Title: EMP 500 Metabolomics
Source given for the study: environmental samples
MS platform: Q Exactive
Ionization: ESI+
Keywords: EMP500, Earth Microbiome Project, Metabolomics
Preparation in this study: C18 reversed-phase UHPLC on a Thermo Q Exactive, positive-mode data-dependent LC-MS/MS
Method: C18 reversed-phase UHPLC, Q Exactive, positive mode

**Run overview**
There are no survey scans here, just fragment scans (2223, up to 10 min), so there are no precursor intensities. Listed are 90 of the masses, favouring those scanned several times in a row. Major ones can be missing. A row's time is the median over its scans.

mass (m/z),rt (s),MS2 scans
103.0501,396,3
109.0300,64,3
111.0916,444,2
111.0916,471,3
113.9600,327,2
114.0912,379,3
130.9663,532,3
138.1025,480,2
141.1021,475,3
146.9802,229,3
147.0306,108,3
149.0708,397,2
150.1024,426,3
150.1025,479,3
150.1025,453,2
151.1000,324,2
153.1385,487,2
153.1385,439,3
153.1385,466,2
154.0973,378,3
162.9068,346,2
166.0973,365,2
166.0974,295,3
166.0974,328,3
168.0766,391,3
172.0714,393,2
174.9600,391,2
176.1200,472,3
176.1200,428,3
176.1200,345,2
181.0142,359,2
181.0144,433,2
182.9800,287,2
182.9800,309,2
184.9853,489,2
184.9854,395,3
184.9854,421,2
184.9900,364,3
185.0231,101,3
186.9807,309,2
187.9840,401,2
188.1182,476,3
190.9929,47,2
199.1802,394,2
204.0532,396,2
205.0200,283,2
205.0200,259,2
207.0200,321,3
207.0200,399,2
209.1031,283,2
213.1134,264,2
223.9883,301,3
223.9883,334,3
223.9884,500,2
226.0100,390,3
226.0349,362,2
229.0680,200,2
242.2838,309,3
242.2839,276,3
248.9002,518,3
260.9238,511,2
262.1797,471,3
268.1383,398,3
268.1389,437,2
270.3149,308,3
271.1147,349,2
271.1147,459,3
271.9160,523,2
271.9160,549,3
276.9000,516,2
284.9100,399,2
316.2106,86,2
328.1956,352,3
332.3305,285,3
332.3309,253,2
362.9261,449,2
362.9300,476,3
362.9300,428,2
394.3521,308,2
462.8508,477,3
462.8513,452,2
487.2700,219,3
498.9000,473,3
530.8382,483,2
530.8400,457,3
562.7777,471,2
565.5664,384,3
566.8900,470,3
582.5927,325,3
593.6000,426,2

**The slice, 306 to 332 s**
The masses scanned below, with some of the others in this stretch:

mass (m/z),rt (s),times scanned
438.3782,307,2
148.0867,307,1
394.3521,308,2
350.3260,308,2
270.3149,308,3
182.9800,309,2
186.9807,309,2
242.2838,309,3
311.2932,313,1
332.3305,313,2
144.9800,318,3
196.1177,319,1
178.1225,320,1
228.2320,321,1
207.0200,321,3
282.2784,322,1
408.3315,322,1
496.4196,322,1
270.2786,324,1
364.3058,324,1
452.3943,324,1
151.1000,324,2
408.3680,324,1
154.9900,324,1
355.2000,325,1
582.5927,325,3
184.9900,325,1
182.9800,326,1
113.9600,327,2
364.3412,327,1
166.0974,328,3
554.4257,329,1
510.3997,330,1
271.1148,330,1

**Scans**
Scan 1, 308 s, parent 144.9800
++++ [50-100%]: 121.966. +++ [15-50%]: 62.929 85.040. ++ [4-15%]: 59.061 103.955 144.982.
Likely inorganic or metal-containing ion. A better scan would help confirm this. Confidence 0.71.

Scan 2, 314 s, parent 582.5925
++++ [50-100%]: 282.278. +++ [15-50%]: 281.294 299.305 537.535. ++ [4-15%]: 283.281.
[M+NH4]+ of C36H72N2O2; a weak lead is N-[2-(hexadecanoylamino)ethyl]octadecanamide, CCCCCCCCCCCCCCCCCC(=O)NCCNC(=O)CCCCCCCCCCCCCCC or something close to it. Confidence 0.52.
Peak assignments:
- 281.294: C18H37N2+
- 282.278: C18H36NO+
- 299.305: C18H39N2O+
- 537.535: C34H69N2O2+ (loss of C2H7N)

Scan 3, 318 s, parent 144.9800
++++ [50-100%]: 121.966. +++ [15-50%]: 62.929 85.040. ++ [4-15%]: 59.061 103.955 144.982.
Likely inorganic or metal-containing ion. A better scan would help confirm this. Confidence 0.71.

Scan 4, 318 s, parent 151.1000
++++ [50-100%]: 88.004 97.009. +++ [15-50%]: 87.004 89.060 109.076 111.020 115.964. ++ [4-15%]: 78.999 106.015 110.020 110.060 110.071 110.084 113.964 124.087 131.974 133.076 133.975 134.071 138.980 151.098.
Unknown.

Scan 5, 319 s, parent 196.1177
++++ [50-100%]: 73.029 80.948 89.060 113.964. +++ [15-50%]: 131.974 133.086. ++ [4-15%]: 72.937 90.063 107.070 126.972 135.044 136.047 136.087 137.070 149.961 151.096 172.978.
Ion formula C7H18NO5+; adduct and structure open.

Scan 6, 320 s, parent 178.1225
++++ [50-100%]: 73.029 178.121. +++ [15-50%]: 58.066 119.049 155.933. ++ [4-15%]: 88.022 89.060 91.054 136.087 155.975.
Ion formula C11H16NO+; adduct and structure open.

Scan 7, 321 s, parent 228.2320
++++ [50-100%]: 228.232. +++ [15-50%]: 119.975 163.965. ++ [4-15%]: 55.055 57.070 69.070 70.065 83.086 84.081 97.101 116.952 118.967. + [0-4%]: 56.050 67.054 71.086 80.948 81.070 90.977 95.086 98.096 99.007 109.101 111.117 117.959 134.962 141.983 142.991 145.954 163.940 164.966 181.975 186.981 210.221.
Ion C14H30NO+, likely [M+H]+ of C14H29NO; structure open. Confidence 0.89.
Peak assignments:
- 55.055: C4H7+
- 56.050: C3H6N+
- 57.070: C4H9+
- 67.054: C5H7+
- 69.070: C5H9+
- 70.065: C4H8N+
- 71.086: C5H11+
- 81.070: C6H9+
- 83.086: C6H11+
- 84.081: C5H10N+
- 95.086: C7H11+
- 97.101: C7H13+
- 98.096: C6H12N+
- 109.101: C8H13+
- 111.117: C8H15+
- 210.221: C14H28N+ (loss of H2O)
- 228.232: C14H30NO+ precursor

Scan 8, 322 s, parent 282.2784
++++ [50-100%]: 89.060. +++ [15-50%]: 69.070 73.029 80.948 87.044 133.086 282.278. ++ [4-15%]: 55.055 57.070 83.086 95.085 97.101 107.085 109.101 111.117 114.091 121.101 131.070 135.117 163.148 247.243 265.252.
Ion formula C18H36NO+; adduct and structure open. Much of the strong signal is not assigned to this ion.

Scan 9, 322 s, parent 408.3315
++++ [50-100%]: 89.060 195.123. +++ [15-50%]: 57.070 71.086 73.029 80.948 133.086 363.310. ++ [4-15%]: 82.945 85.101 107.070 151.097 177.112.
[M+NH4]+ of C21H42O6; probably 2-[2-[2-(2-dodecoxyethoxy)ethoxy]ethoxy]ethyl formate, CCCCCCCCCCCCOCCOCCOCCOCCOC=O or a near isomer. Confidence 0.70. Class: Carboxylic acids and derivatives.
Peak assignments:
- 57.070: C4H9+
- 71.086: C5H11+
- 73.029: C3H5O2+
- 85.101: C6H13+
- 107.070: C4H11O3+
- 151.097: C6H15O4+
- 195.123: C8H19O5+
- 363.310: C20H43O5+ (loss of CH3NO)

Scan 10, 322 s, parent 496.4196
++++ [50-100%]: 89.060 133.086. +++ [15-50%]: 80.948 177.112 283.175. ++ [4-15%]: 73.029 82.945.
Ion C26H58NO7+, likely [M+NH4]+ of C26H54O7; structure open. Confidence 0.89.
Peak assignments:
- 73.029: C3H5O2+
- 283.175: C12H27O7+

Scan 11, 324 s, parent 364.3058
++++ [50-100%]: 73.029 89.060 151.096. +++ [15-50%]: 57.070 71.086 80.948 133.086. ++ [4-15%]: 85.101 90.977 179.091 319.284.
[M+NH4]+ of C19H38O5; probably 2-[2-(2-dodecoxyethoxy)ethoxy]ethyl formate, CCCCCCCCCCCCOCCOCCOCCOC=O or a near isomer. Confidence 0.72.
Peak assignments:
- 57.070: C4H9+
- 71.086: C5H11+
- 73.029: C3H5O2+
- 85.101: C6H13+
- 151.096: C6H15O4+
- 179.091: C7H15O5+
- 319.284: C18H39O4+ (loss of CH3NO)

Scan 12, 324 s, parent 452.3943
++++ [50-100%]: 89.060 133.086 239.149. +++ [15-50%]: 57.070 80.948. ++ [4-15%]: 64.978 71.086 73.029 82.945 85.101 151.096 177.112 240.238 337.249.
[M+NH4]+ of C24H50O6; a weak lead is CCCCCCCCCCCCCCOCCOCCOCCOCCOCCO or something close to it. Confidence 0.51.
Peak assignments:
- 57.070: C4H9+
- 71.086: C5H11+
- 73.029: C3H5O2+
- 85.101: C6H13+
- 151.096: C6H15O4+
- 239.149: C10H23O6+

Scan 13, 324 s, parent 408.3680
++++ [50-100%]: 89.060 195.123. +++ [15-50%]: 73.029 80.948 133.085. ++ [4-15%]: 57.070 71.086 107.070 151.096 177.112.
[M+NH4]+ of C22H46O5; a weak lead is 2-[2-[2-(2-tetradecoxyethoxy)ethoxy]ethoxy]ethanol, CCCCCCCCCCCCCCOCCOCCOCCOCCO or something close to it. Confidence 0.62.
Peak assignments:
- 57.070: C4H9+
- 71.086: C5H11+
- 73.029: C3H5O2+
- 107.070: C4H11O3+
- 151.096: C6H15O4+
- 195.123: C8H19O5+

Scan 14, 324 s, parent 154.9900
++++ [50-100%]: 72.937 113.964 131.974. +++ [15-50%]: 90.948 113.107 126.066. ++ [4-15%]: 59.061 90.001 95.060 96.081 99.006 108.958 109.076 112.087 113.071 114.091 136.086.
Likely inorganic or metal-containing ion. Confidence 0.80.

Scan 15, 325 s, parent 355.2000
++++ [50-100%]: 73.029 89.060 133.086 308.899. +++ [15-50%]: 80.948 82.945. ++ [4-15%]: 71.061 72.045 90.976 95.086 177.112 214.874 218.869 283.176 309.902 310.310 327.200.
Fragments with one fitting formula: 89.060 C4H9O2+, 73.029 C3H5O2+, 71.061 C3H7N2+. Possible markers: 89.060 (polyethylene glycol unit).

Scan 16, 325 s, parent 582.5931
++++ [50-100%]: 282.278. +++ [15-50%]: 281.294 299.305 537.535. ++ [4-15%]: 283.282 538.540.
[M+NH4]+ of C36H72N2O2; a weak lead is N-[2-(hexadecanoylamino)ethyl]octadecanamide, CCCCCCCCCCCCCCCCCC(=O)NCCNC(=O)CCCCCCCCCCCCCCC or something close to it. Confidence 0.52.
Peak assignments:
- 281.294: C18H37N2+
- 282.278: C18H36NO+
- 299.305: C18H39N2O+
- 537.535: C34H69N2O2+ (loss of C2H7N)

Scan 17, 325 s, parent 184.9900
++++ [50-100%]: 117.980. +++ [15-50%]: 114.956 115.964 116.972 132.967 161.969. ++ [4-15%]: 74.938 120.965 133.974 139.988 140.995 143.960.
Likely inorganic or metal-containing ion. Confidence 0.80.

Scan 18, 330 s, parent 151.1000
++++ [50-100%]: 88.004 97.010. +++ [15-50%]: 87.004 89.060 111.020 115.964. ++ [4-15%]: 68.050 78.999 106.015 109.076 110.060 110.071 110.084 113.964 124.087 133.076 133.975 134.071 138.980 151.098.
No confident match or formula.

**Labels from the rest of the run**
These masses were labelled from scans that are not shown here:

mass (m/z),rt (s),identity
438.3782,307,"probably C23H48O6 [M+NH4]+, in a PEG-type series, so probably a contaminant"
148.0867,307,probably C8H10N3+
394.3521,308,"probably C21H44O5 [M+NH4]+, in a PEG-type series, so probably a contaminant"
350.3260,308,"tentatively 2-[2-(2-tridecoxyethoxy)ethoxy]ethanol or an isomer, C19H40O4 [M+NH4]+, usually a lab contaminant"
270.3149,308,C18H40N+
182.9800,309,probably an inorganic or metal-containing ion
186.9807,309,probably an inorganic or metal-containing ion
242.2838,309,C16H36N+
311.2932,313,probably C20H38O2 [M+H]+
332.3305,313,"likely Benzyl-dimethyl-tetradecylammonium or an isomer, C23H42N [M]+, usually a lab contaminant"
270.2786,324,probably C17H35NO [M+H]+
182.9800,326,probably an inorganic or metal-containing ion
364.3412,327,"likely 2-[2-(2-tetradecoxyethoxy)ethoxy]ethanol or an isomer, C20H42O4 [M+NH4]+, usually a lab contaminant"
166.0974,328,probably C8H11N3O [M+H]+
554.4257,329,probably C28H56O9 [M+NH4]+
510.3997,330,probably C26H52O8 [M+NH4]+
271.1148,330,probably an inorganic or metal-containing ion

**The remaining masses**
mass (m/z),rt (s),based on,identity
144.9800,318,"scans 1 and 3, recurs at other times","probably an inorganic or metal-containing ion (perhaps background, or a peak's tail)"
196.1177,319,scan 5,probably C7H18NO5+
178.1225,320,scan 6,probably C11H16NO+
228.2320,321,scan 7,probably C14H29NO [M+H]+
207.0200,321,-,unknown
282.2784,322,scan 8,probably C18H36NO+ (the spectrum may be mixed)
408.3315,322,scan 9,"likely 2-[2-[2-(2-dodecoxyethoxy)ethoxy]ethoxy]ethyl formate or an isomer, C21H42O6 [M+NH4]+, usually a lab contaminant"
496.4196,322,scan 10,probably C26H54O7 [M+NH4]+
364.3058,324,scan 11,"likely 2-[2-(2-dodecoxyethoxy)ethoxy]ethyl formate or an isomer, C19H38O5 [M+NH4]+, usually a lab contaminant"
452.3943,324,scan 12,"tentatively CCCCCCCCCCCCCCOCCOCCOCCOCCOCCO or an isomer, C24H50O6 [M+NH4]+, usually a lab contaminant"
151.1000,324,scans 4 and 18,unknown
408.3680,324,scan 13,"tentatively 2-[2-[2-(2-tetradecoxyethoxy)ethoxy]ethoxy]ethanol or an isomer, C22H46O5 [M+NH4]+, usually a lab contaminant"
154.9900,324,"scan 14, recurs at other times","probably an inorganic or metal-containing ion (perhaps background, or a peak's tail)"
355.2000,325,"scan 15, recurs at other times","unknown (perhaps background, or a peak's tail)"
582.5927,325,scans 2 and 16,"tentatively N-[2-(hexadecanoylamino)ethyl]octadecanamide or an isomer, C36H72N2O2 [M+NH4]+, usually a lab contaminant"
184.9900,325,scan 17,probably an inorganic or metal-containing ion
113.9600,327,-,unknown